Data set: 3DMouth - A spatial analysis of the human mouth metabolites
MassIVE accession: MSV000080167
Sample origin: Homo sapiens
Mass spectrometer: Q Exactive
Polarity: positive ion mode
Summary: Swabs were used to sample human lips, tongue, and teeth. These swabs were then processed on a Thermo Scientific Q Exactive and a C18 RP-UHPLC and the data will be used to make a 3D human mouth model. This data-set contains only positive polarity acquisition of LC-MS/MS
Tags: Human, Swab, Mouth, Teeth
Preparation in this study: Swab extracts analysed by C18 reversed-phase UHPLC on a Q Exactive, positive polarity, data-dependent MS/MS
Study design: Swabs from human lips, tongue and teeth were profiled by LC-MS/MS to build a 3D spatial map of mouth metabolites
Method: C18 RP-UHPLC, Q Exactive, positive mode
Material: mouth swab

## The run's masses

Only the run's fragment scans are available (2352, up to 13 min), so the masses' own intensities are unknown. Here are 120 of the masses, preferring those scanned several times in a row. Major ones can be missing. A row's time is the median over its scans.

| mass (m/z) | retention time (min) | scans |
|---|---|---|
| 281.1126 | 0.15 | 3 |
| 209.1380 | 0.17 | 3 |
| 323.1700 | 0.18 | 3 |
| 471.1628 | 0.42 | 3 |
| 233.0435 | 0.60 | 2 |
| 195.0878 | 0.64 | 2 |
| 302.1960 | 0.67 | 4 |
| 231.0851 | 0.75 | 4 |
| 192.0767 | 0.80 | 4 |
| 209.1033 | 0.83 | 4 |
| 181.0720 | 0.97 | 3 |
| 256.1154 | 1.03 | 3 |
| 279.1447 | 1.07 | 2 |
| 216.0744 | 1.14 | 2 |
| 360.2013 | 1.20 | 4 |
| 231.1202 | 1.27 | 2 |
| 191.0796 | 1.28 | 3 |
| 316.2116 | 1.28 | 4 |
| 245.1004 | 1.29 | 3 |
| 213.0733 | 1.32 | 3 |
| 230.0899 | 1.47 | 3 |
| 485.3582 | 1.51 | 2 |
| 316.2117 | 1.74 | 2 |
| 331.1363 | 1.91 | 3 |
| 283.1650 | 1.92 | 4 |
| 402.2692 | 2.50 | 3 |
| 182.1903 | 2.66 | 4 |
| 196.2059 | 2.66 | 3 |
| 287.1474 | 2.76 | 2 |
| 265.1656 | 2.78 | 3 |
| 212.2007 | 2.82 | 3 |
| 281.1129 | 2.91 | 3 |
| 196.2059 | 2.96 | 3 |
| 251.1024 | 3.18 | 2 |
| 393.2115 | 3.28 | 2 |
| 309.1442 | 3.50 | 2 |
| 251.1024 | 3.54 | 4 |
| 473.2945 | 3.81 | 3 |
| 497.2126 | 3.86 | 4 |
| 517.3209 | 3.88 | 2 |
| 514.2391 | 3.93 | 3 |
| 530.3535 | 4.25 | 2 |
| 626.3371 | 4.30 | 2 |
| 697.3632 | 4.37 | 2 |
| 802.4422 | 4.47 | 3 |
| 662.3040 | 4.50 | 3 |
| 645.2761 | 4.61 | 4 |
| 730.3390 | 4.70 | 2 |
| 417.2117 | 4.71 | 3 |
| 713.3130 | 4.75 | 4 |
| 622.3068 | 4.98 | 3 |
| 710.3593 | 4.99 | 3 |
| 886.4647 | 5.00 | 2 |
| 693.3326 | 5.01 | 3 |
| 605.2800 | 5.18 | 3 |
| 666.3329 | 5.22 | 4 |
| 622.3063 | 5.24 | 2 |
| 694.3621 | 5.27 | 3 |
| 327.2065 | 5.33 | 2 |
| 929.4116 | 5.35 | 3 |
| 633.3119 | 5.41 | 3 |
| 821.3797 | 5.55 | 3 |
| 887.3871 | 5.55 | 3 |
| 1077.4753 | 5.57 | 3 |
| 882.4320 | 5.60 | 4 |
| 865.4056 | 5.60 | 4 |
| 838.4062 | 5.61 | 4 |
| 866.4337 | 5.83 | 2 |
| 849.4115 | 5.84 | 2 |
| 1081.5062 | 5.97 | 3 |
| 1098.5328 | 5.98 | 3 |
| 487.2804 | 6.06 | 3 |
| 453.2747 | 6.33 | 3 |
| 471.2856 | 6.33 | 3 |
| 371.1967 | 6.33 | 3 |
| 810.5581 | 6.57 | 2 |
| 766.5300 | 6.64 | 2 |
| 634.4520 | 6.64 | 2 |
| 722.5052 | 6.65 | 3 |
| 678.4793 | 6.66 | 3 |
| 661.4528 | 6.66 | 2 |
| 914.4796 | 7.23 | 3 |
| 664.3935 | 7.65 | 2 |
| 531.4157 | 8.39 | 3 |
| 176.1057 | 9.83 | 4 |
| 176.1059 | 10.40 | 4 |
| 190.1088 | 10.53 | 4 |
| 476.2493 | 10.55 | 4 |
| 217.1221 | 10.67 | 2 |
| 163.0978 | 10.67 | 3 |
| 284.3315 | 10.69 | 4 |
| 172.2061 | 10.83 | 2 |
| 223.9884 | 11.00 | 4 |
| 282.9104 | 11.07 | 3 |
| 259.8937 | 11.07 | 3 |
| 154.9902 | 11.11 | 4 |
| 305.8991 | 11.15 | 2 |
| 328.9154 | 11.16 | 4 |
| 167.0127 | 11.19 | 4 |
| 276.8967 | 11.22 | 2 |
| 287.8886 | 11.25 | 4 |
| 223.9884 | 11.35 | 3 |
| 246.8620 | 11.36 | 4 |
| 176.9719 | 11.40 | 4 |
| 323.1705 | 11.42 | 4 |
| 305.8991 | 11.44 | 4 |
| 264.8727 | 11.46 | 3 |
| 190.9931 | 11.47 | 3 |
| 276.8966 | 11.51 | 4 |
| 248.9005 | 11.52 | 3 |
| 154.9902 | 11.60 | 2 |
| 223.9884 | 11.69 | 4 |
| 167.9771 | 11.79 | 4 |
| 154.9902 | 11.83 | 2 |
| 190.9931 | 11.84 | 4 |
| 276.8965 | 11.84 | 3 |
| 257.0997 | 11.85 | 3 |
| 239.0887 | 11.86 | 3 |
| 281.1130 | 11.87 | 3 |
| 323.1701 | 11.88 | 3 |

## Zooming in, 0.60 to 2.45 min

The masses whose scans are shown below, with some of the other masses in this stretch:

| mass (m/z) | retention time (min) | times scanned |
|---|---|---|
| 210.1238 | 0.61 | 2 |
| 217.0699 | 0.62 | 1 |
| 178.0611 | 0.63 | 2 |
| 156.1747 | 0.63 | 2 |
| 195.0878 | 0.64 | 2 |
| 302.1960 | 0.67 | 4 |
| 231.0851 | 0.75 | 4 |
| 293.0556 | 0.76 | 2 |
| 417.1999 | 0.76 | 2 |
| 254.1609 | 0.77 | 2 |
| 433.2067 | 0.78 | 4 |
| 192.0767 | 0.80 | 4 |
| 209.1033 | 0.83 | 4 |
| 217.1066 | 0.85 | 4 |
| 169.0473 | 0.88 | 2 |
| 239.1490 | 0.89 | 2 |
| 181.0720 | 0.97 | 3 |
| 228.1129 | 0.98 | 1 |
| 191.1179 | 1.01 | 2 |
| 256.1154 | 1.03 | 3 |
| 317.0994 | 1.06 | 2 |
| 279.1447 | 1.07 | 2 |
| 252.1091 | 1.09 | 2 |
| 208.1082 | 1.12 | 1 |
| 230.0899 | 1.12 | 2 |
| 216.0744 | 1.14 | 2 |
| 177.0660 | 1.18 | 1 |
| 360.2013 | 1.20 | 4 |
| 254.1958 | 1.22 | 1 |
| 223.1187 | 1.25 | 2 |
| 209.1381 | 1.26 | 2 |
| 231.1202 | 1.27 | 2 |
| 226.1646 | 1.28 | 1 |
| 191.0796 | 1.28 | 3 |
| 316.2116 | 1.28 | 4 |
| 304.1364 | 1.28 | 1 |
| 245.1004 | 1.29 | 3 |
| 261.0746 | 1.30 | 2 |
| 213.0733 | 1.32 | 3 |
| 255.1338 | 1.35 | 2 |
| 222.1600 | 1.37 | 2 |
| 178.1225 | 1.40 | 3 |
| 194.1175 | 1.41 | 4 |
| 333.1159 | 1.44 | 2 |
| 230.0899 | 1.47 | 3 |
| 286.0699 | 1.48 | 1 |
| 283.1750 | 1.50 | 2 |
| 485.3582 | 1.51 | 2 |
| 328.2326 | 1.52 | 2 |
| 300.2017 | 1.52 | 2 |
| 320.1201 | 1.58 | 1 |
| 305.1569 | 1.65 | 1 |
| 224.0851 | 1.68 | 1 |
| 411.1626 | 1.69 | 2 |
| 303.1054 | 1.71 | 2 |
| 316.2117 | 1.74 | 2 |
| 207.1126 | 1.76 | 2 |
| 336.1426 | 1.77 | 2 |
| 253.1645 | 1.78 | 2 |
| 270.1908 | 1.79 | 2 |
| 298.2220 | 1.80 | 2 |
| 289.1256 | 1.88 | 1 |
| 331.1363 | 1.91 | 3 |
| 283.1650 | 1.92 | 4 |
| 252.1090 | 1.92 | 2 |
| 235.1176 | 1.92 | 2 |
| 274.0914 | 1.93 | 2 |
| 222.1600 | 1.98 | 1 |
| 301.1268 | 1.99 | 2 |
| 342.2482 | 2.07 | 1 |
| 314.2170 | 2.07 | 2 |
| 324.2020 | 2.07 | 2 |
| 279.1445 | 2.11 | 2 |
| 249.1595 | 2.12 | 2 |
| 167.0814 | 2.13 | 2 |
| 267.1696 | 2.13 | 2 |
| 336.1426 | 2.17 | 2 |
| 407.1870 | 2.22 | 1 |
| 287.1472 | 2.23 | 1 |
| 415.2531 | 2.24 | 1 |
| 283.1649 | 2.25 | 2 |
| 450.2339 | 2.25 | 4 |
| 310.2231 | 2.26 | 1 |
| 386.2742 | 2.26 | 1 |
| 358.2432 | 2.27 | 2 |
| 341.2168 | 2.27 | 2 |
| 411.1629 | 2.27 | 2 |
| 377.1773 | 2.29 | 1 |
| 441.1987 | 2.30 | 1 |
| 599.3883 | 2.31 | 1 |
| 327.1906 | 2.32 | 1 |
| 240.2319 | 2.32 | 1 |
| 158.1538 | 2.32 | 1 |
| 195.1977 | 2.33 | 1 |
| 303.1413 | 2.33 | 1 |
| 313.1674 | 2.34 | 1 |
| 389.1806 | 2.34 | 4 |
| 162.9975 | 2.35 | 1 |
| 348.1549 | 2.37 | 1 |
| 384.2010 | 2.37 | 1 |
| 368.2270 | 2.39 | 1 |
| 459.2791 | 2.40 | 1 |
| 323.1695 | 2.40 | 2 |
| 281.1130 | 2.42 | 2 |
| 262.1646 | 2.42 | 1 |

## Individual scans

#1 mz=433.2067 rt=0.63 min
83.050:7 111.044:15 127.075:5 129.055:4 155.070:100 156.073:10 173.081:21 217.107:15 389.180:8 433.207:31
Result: [M+H]+ of C20H32O10; best candidate, uncertain: 1,4,7,14,17,20-hexaoxacyclohexacosane-8,13,21,26-tetrone, O=C1CCCCC(=O)OCCOCCOC(=O)CCCCC(=O)OCCOCCO1. Class: Carboxylic acids and derivatives.
Chance of each structure for C20H32O10 [M+H]+: 67% 1,4,7,14,17,20-hexaoxacyclohexacosane-8,13,21,26-tetrone, O=C1CCCCC(=O)OCCOCCOC(=O)CCCCC(=O)OCCOCCO1; 33% other
Peak assignments: 83.050 C5H7O+; 111.044 C6H7O2+; 127.075 C7H11O2+; 129.055 C6H9O3+; 173.081 C8H13O4+; 217.107 C10H17O5+; 389.180 C18H29O9+ (C2H4O lost); 433.207 C20H33O10+ precursor

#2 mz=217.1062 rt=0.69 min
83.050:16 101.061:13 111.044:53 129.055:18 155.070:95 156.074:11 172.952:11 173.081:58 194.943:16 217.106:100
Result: The ion is C10H17O5+.
Peak assignments: 83.050 C5H7O+; 101.061 C5H9O2+; 111.044 C6H7O2+; 129.055 C6H9O3+ (C4H8O2 lost); 173.081 C8H13O4+ (C2H4O lost); 217.106 C10H17O5+ precursor

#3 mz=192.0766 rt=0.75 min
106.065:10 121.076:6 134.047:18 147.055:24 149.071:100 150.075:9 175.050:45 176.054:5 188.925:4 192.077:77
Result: The ion is C9H10N3O2+.
Peak assignments: 106.065 C7H8N+ (C2H2N2O2 lost); 121.076 C7H9N2+ (C2HNO2 lost); 147.055 C8H7N2O+ (CH3NO lost); 149.071 C8H9N2O+ (HNCO lost); 175.050 C9H7N2O2+ (NH3 lost); 192.077 C9H10N3O2+ precursor

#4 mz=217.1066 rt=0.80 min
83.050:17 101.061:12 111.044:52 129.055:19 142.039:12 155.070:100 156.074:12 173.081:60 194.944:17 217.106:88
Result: The ion is C10H17O5+.
Peak assignments: 83.050 C5H7O+; 101.061 C5H9O2+; 111.044 C6H7O2+; 129.055 C6H9O3+ (C4H8O2 lost); 173.081 C8H13O4+ (C2H4O lost); 217.106 C10H17O5+ precursor

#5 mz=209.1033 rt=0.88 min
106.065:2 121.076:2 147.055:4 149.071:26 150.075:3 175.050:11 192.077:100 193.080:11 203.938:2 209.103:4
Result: The ion is C9H13N4O2+.
Chance of each structure: 19% [3-(carbamoylamino)-4-methylphenyl]urea, Cc1ccc(NC(N)=O)cc1NC(N)=O as [M+H]+; 6% [3-(carbamoylamino)-2-methylphenyl]urea, Cc1c(NC(N)=O)cccc1NC(N)=O as [M+H]+; 5% (3-isocyanato-4-methylphenyl)urea, Cc1ccc(NC(N)=O)cc1N=C=O as [M+NH4]+; 70% other
Peak assignments: 149.071 C8H9N2O+ (CH4N2O lost); 192.077 C9H10N3O2+ (NH3 lost); 209.103 C9H13N4O2+ precursor

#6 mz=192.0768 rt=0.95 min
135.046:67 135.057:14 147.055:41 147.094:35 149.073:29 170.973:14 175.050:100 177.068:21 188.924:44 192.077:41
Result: C9H10N3O2+; most likely C9H9N3O2 as [M+H]+. No structure assigned.
Peak assignments: 135.046 C8H7O2+ (CH3N3 lost); 135.057 C7H7N2O+ (C2H3NO lost); 147.055 C8H7N2O+ (CH3NO lost); 149.073 C8H9N2O+ (HNCO lost); 175.050 C9H7N2O2+ (NH3 lost); 192.077 C9H10N3O2+ precursor

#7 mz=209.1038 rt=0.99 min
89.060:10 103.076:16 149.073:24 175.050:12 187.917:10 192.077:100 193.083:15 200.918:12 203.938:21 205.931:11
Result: Comes out with scan 6, and the two masses fit one molecule, C9H9N3O2, as [M+H]+ there and [M+NH4]+ here. The ion is then C9H13N4O2+.
Chance of each structure: 19% [3-(carbamoylamino)-4-methylphenyl]urea, Cc1ccc(NC(N)=O)cc1NC(N)=O as [M+H]+; 6% [3-(carbamoylamino)-2-methylphenyl]urea, Cc1c(NC(N)=O)cccc1NC(N)=O as [M+H]+; 5% (3-isocyanato-4-methylphenyl)urea, Cc1ccc(NC(N)=O)cc1N=C=O as [M+NH4]+; 70% other
Peak assignments: 103.076 C5H11O2+; 149.073 C8H9N2O+ (CH4N2O lost); 192.077 C9H10N3O2+ (NH3 lost)

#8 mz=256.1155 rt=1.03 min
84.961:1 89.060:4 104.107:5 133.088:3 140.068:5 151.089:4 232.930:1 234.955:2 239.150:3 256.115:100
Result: C10H19NNaO5+; most likely C10H19NO5 as [M+Na]+. No structure assigned.
Peak assignments: 89.060 C4H9O2+; 104.107 C5H14NO+; 140.068 C5H11NNaO2+; 256.115 C10H19NNaO5+ precursor

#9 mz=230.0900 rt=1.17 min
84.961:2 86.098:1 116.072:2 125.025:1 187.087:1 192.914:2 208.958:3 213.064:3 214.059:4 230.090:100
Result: The ion is C10H13N3NaO2+. Another ion of the same compound would help confirm this.
Peak assignments: 116.072 C5H10NO2+; 213.064 C10H10N2NaO2+ (NH3 lost); 214.059 C9H9N3NaO2+ (CH4 lost); 230.090 C10H13N3NaO2+ precursor

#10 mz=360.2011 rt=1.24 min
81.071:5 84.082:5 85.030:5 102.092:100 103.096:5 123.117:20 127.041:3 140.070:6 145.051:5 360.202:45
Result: C17H30NO7+; most likely C17H29NO7 as [M+H]+. No structure assigned.
Chance of each structure for C17H29NO7 [M+H]+: 13% CC1(C)CC(OC(=O)CC(CC(=O)O)C(=O)O)CC(C)(C)N1CCO (in silico); 87% other
Peak assignments: 81.071 C6H9+; 84.082 C5H10N+; 85.030 C4H5O2+; 102.092 C5H12NO+; 123.117 C9H15+; 140.070 C7H10NO2+; 145.051 C6H9O4+; 360.202 C17H30NO7+ precursor

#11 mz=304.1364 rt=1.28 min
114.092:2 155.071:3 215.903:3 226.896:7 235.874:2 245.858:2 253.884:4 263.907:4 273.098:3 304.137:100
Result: Ion formula probably C11H23NNaO7+. Another ion of the same compound would help confirm this.

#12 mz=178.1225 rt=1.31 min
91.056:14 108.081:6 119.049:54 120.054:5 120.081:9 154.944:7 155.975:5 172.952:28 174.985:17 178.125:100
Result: The ion is C11H16NO+.
Chance of each structure for C11H16NO [M]+: 27% trimethyl(phenacyl)azanium, C[N+](C)(C)CC(=O)c1ccccc1; 73% other
Peak assignments: 91.056 C7H7+ (C4H9NO lost); 108.081 C7H10N+ (C4H6O lost); 119.049 C8H7O+ (C3H9N lost); 120.081 C8H10N+ (C3H6O lost); 178.125 C11H16NO+ precursor

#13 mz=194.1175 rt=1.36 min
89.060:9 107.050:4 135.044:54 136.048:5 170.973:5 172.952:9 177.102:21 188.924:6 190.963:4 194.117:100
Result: The ion is C11H16NO2+.
Peak assignments: 107.050 C7H7O+ (C4H9NO lost); 135.044 C8H7O2+ (C3H9N lost); 194.117 C11H16NO2+ precursor

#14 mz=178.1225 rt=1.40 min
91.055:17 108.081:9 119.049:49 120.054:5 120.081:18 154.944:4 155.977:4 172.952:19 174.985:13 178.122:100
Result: The ion is C11H16NO+.
Chance of each structure for C11H16NO [M]+: 27% trimethyl(phenacyl)azanium, C[N+](C)(C)CC(=O)c1ccccc1; 73% other
Peak assignments: 91.055 C7H7+ (C4H9NO lost); 108.081 C7H10N+ (C4H6O lost); 119.049 C8H7O+ (C3H9N lost); 120.081 C8H10N+ (C3H6O lost); 178.122 C11H16NO+ precursor

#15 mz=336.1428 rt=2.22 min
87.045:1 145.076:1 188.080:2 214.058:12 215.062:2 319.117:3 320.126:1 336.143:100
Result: C16H19N5NaO2+; most likely C16H19N5O2 as [M+Na]+. No structure assigned.
Peak assignments: 87.045 C4H7O2+; 188.080 C8H11N3NaO+; 214.058 C9H9N3NaO2+; 319.117 C16H16N4NaO2+ (NH3 lost); 336.143 C16H19N5NaO2+ precursor

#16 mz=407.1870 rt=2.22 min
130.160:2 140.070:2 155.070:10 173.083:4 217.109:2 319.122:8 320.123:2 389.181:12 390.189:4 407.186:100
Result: Small ions: 130.160 C8H20N+.

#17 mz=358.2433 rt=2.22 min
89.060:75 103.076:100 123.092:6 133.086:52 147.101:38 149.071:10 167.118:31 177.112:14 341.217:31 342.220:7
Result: Likely COCCOCCOCCOCCOCCOCCOCCO (C15H32O8, [M+NH4]+). Class: Organooxygen compounds.
Chance of each structure for C15H32O8 [M+NH4]+: 75% COCCOCCOCCOCCOCCOCCOCCO; 25% other
Peak assignments: 89.060 C4H9O2+; 103.076 C5H11O2+ (piece *CCOCCOC); 147.101 C7H15O3+ (piece *CCOCCOCCOC); 177.112 C8H17O4+; 341.217 C15H33O8+ (NH3 lost)

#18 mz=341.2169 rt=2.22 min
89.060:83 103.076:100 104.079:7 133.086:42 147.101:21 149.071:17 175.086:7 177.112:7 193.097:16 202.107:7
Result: [M+H]+ of C15H32O8; a weak lead is COCCOCCOCCOCCOCCOCCOCCO or something close to it.
Chance of each structure for C15H32O8 [M+H]+: 40% COCCOCCOCCOCCOCCOCCOCCO; 60% other
Peak assignments: 89.060 C4H9O2+; 103.076 C5H11O2+; 147.101 C7H15O3+; 177.112 C8H17O4+

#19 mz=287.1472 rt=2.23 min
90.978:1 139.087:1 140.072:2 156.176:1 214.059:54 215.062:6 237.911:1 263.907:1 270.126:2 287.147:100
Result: Ion formula probably C13H20N4NaO2+. Another ion of the same compound would help confirm this.
Peak assignments: 140.072 C7H10NO2+; 214.059 C9H9N3NaO2+ (C4H11N lost); 287.147 C13H20N4NaO2+ precursor

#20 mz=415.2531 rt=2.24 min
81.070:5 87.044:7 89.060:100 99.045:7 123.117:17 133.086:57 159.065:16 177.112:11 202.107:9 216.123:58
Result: Likely Nonaethylene glycol, OCCOCCOCCOCCOCCOCCOCCOCCOCCO (C18H38O10, [M+H]+). Class: Organooxygen compounds.
Chance of each structure for C18H38O10 [M+H]+: 86% Nonaethylene glycol, OCCOCCOCCOCCOCCOCCOCCOCCOCCO; 14% other
Peak assignments: 81.070 C6H9+; 87.044 C4H7O2+; 89.060 C4H9O2+ (piece *CCOCCO); 99.045 C5H7O2+; 123.117 C9H15+; 159.065 C7H11O4+; 177.112 C8H17O4+ (piece *CCOCCOCCOCCO)

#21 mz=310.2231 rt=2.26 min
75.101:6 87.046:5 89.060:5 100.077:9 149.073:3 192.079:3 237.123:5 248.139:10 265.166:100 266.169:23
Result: Formula candidates: C14H32NO6+, score 0.34. Precursor loses C2H7N to 265.166.

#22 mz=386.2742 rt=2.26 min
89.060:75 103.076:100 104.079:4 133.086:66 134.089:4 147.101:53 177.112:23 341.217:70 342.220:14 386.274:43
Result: Ion formula probably C17H40NO8+.
Peak assignments: 89.060 C4H9O2+; 103.076 C5H11O2+; 147.101 C7H15O3+; 177.112 C8H17O4+; 341.217 C15H33O8+ (C2H7N lost); 386.274 C17H40NO8+ precursor

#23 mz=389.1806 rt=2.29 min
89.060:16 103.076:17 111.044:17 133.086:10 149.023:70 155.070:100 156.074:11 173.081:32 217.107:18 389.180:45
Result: [M+H]+ of C18H28O9; best candidate, uncertain: 1,4,7,14,17-pentaoxacyclotricosane-8,13,18,23-tetrone, O=C1CCCCC(=O)OCCOC(=O)CCCCC(=O)OCCOCCO1.
Chance of each structure for C18H28O9 [M+H]+: 63% 1,4,7,14,17-pentaoxacyclotricosane-8,13,18,23-tetrone, O=C1CCCCC(=O)OCCOC(=O)CCCCC(=O)OCCOCCO1; 37% other
Peak assignments: 89.060 C4H9O2+; 103.076 C5H11O2+; 111.044 C6H7O2+; 149.023 C8H5O3+; 173.081 C8H13O4+; 217.107 C10H17O5+; 389.180 C18H29O9+ precursor

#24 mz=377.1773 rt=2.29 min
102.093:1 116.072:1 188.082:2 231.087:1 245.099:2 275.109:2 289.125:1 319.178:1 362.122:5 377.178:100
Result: The ion is C15H30NaO9+. Another ion of the same compound would help confirm this.

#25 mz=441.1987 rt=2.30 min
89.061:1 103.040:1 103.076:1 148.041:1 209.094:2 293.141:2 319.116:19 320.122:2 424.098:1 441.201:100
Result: C23H26N6NaO2+; most likely C23H26N6O2 as [M+Na]+. No structure assigned. Another ion of the same compound would help confirm this.
Peak assignments: 103.076 C5H11O2+; 148.041 C8H6NO2+; 209.094 C13H14NaO+; 441.201 C23H26N6NaO2+ precursor

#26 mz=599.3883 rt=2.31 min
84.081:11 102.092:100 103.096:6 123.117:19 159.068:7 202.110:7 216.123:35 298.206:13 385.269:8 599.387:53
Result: Small ions: 84.081 C5H10N+.

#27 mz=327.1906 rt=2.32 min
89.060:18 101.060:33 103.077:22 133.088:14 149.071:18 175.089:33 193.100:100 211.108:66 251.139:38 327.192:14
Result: Formula candidates: C16H27N2O5+, score 0.34. Small ions: 89.060 C4H9O2+. Commonly read as 89.060 (polyethylene glycol unit), though other structures fit.

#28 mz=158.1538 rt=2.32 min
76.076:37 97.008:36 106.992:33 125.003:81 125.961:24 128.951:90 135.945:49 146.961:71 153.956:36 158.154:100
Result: C9H20NO+; most likely C9H19NO as [M+H]+. No structure assigned. Much of the strong signal is not assigned to this ion.

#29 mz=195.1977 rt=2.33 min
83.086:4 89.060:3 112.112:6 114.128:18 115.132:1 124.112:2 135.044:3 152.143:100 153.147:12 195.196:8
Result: Not annotated.

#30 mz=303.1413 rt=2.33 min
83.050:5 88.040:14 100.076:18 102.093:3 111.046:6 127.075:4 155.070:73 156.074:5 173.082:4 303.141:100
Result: C12H24NaO7+; most likely C12H24O7 as [M+Na]+. No structure assigned. Another ion of the same compound would help confirm this.
Peak assignments: 83.050 C5H7O+; 111.046 C6H7O2+; 127.075 C7H11O2+; 173.082 C8H13O4+; 303.141 C12H24NaO7+ precursor

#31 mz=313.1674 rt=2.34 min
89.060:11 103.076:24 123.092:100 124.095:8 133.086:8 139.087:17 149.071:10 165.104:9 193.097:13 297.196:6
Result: Formula candidates: C17H21N4O2+, score 0.17; C15H26N2O3P+, score 0.17. Small ions: 89.060 C4H9O2+.

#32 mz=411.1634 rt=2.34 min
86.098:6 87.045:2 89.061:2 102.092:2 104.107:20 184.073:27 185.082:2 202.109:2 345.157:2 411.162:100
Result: Small ions: 104.107 C5H14NO+, 89.061 C4H9O2+, 87.045 C4H7O2+, 86.098 C5H12N+. Commonly read as 104.107 (choline), though other structures fit.

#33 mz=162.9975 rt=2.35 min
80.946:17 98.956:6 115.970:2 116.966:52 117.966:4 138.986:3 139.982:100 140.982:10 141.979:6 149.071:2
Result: Likely inorganic or metal-containing ion.

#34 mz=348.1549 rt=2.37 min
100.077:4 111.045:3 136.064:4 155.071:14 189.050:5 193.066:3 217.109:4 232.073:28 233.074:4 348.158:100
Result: Formula candidates: C17H22N3O5+, score 0.26.

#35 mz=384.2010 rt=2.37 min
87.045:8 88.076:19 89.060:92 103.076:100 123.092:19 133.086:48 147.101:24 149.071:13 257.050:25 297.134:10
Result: Small ions: 89.060 C4H9O2+, 88.076 C4H10NO+, 87.045 C4H7O2+. Commonly read as 89.060 (polyethylene glycol unit), though other structures fit.

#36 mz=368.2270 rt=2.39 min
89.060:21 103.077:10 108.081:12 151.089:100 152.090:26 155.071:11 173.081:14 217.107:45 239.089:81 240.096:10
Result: Small ions: 108.081 C7H10N+, 89.060 C4H9O2+. Commonly read as 89.060 (polyethylene glycol unit), though other structures fit.

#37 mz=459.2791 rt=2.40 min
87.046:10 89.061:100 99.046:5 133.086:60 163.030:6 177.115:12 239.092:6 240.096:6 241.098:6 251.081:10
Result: Likely decaethylene glycol, OCCOCCOCCOCCOCCOCCOCCOCCOCCOCCO (C20H42O11, [M+H]+). Class: Organooxygen compounds.
Chance of each structure for C20H42O11 [M+H]+: 88% decaethylene glycol, OCCOCCOCCOCCOCCOCCOCCOCCOCCOCCO; 12% other
Peak assignments: 87.046 C4H7O2+; 89.061 C4H9O2+ (piece *CCOCCO); 99.046 C5H7O2+; 239.092 C12H15O5+

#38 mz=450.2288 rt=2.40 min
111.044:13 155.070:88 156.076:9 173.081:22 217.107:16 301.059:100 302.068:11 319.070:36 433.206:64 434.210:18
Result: C20H36NO10+; most likely C20H32O10 as [M+NH4]+. No structure assigned. A better scan would help confirm this.
Chance of each structure for C20H32O10 [M+NH4]+: 35% 1,4,7,14,17,20-hexaoxacyclohexacosane-8,13,21,26-tetrone, O=C1CCCCC(=O)OCCOCCOC(=O)CCCCC(=O)OCCOCCO1; 65% other
Peak assignments: 111.044 C6H7O2+; 173.081 C8H13O4+; 217.107 C10H17O5+; 433.206 C20H33O10+ (NH3 lost)

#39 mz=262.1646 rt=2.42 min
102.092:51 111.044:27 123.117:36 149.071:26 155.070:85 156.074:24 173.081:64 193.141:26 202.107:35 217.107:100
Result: Ion formula probably C12H24NO5+. A better scan would help confirm this.
Peak assignments: 111.044 C6H7O2+; 123.117 C9H15+; 173.081 C8H13O4+ (C4H11NO lost); 202.107 C9H16NO4+ (C3H8O lost); 217.107 C10H17O5+ (C2H7N lost)

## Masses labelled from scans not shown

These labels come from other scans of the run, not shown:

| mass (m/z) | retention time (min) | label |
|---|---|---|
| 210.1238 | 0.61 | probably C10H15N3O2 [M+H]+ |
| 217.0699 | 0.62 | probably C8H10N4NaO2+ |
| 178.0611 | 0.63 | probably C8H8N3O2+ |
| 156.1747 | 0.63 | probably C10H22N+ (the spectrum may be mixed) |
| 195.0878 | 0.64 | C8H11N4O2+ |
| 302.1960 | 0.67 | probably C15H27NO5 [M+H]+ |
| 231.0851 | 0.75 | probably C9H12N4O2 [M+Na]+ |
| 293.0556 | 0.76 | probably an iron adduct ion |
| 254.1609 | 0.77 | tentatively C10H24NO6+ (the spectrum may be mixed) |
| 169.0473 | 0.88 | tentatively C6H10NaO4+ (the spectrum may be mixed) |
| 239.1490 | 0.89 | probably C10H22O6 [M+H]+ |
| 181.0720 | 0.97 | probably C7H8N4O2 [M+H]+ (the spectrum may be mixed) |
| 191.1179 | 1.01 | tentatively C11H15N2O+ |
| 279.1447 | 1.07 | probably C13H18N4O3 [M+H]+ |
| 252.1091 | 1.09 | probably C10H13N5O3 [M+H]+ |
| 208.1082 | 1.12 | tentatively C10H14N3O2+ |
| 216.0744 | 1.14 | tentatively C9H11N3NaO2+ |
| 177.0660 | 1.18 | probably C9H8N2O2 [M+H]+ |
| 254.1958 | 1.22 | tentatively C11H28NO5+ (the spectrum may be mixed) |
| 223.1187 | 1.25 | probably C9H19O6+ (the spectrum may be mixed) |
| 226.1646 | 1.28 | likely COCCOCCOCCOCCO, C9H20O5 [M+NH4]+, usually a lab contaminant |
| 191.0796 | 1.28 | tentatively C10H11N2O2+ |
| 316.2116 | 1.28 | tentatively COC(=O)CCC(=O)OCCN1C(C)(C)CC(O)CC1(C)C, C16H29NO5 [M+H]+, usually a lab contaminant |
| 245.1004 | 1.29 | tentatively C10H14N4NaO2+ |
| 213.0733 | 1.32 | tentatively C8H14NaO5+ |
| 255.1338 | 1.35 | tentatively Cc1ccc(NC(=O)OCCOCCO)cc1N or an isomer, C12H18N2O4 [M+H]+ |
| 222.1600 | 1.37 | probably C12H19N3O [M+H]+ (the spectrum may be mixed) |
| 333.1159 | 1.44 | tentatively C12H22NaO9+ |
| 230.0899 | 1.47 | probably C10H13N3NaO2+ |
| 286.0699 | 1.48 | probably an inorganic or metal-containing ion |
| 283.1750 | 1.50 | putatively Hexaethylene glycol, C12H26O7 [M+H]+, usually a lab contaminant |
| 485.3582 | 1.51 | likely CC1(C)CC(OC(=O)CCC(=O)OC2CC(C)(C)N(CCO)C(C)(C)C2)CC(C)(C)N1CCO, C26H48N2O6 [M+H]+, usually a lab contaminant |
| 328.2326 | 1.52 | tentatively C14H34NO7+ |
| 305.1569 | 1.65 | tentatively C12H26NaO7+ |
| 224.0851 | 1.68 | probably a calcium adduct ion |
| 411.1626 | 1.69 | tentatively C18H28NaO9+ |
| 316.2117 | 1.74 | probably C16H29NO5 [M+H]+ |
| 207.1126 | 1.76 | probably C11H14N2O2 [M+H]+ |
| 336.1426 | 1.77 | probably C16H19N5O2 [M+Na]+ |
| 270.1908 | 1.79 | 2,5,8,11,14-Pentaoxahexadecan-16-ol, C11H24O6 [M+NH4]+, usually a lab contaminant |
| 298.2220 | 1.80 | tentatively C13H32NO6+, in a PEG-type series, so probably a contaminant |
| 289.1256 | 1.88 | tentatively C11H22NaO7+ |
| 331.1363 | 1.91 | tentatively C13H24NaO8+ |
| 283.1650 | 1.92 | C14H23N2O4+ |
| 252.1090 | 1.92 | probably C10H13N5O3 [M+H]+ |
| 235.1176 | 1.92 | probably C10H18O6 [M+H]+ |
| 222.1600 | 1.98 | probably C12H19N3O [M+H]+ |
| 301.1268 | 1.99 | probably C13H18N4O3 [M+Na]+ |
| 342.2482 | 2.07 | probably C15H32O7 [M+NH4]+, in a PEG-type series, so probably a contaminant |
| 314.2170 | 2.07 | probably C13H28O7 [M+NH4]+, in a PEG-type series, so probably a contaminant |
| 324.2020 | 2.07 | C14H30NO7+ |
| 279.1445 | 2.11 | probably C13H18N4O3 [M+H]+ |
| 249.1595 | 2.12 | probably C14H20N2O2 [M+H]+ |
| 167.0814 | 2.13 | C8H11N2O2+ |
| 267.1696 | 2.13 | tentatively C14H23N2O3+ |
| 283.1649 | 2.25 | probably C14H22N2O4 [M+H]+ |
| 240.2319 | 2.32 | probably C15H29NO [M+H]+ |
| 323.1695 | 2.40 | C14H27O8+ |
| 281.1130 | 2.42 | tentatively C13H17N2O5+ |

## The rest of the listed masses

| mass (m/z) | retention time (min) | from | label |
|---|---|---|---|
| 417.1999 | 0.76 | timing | probably [2M+H]+ of the molecule that gives 231.0851 (C9H12N4O2) |
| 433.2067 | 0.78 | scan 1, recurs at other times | tentatively 1,4,7,14,17,20-hexaoxacyclohexacosane-8,13,21,26-tetrone, C20H32O10 [M+H]+, usually a lab contaminant (perhaps background, or a peak's tail) |
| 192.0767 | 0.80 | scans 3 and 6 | probably C9H9N3O2 [M+H]+ |
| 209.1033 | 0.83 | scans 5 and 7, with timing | probably [M+NH4]+ of the molecule that gives 192.0767 (C9H9N3O2) |
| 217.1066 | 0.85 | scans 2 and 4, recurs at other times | C10H17O5+ (perhaps background, or a peak's tail) |
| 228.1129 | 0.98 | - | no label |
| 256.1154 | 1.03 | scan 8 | probably C10H19NO5 [M+Na]+ |
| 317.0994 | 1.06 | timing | probably [M+K]+ of the molecule that gives 279.1447 (C13H18N4O3) |
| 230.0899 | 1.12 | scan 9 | probably C10H13N3NaO2+ |
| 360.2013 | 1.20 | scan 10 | probably C17H29NO7 [M+H]+ |
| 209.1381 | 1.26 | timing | probably [M+H]+ of the molecule that gives 226.1646 (likely COCCOCCOCCOCCO), usually a lab contaminant |
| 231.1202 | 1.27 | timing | probably [M+Na]+ of the molecule that gives 226.1646 (likely COCCOCCOCCOCCO), usually a lab contaminant |
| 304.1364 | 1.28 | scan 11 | tentatively C11H23NNaO7+ |
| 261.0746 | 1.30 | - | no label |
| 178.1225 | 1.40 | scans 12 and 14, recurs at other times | C11H16NO+ (perhaps background, or a peak's tail) |
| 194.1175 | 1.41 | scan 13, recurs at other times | C11H16NO2+ (perhaps background, or a peak's tail) |
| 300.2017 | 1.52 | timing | probably [M+NH4]+ of the molecule that gives 283.1750 (putatively Hexaethylene glycol), usually a lab contaminant |
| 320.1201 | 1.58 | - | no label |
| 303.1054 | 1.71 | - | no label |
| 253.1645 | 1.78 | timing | probably [M+H]+ of the molecule that gives 270.1908 (2,5,8,11,14-Pentaoxahexadecan-16-ol), usually a lab contaminant |
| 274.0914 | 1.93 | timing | probably [M+Na]+ of the molecule that gives 252.1090 (C10H13N5O3) |
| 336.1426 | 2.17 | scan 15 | probably C16H19N5O2 [M+Na]+ |
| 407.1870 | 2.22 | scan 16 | no label |
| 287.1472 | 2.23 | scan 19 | tentatively C13H20N4NaO2+ |
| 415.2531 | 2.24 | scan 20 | likely Nonaethylene glycol, C18H38O10 [M+H]+, usually a lab contaminant |
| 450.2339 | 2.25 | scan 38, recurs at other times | probably C20H32O10 [M+NH4]+ (perhaps background, or a peak's tail) |
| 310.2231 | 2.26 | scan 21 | no label |
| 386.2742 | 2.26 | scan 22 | tentatively C17H40NO8+, in a PEG-type series, so probably a contaminant |
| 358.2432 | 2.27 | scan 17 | likely COCCOCCOCCOCCOCCOCCOCCO, C15H32O8 [M+NH4]+, usually a lab contaminant |
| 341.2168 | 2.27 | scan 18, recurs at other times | tentatively COCCOCCOCCOCCOCCOCCOCCO or an isomer, C15H32O8 [M+H]+, usually a lab contaminant (perhaps background, or a peak's tail) |
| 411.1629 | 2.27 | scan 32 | no label |
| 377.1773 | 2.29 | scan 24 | probably C15H30NaO9+ |
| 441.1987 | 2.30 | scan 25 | probably C23H26N6O2 [M+Na]+ |
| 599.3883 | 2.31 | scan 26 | no label |
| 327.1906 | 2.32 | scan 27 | no label |
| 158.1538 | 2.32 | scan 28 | probably C9H19NO [M+H]+ (the spectrum may be mixed) |
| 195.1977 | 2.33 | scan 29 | no label |
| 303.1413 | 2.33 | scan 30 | probably C12H24O7 [M+Na]+ |
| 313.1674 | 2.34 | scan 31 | no label |
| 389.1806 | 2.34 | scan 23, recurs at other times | tentatively 1,4,7,14,17-pentaoxacyclotricosane-8,13,18,23-tetrone, C18H28O9 [M+H]+, usually a lab contaminant (perhaps background, or a peak's tail) |
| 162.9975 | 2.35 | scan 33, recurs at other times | probably an inorganic or metal-containing ion (perhaps background, or a peak's tail) |
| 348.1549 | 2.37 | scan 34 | no label |
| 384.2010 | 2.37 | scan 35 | no label |
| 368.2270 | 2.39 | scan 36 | no label |
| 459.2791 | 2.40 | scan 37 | likely decaethylene glycol, C20H42O11 [M+H]+, usually a lab contaminant |
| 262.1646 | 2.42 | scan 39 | tentatively C12H24NO5+ |

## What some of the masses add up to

- At 0.75 min, 2 masses probably come from one molecule, C9H12N4O2: 231.0851 [M+Na]+ and 417.1999 [2M+H]+.
- At 0.80 min, 2 masses probably come from one molecule, C9H9N3O2: 192.0767 [M+H]+ and 209.1033 [M+NH4]+.
- At 1.07 min, 2 masses probably come from one molecule, C13H18N4O3: 279.1447 [M+H]+ and 317.0994 [M+K]+.
- At 1.28 min, 3 masses probably come from one molecule, likely COCCOCCOCCOCCO (C9H20O5), usually a lab contaminant: 226.1646 [M+NH4]+, 209.1381 [M+H]+ and 231.1202 [M+Na]+.
- At 1.50 min, 2 masses probably come from one molecule, putatively Hexaethylene glycol (C12H26O7), usually a lab contaminant: 283.1750 [M+H]+ and 300.2017 [M+NH4]+.
- At 1.79 min, 2 masses probably come from one molecule, 2,5,8,11,14-Pentaoxahexadecan-16-ol (C11H24O6), usually a lab contaminant: 270.1908 [M+NH4]+ and 253.1645 [M+H]+.
- At 1.92 min, 2 masses probably come from one molecule, C10H13N5O3: 252.1090 [M+H]+ and 274.0914 [M+Na]+.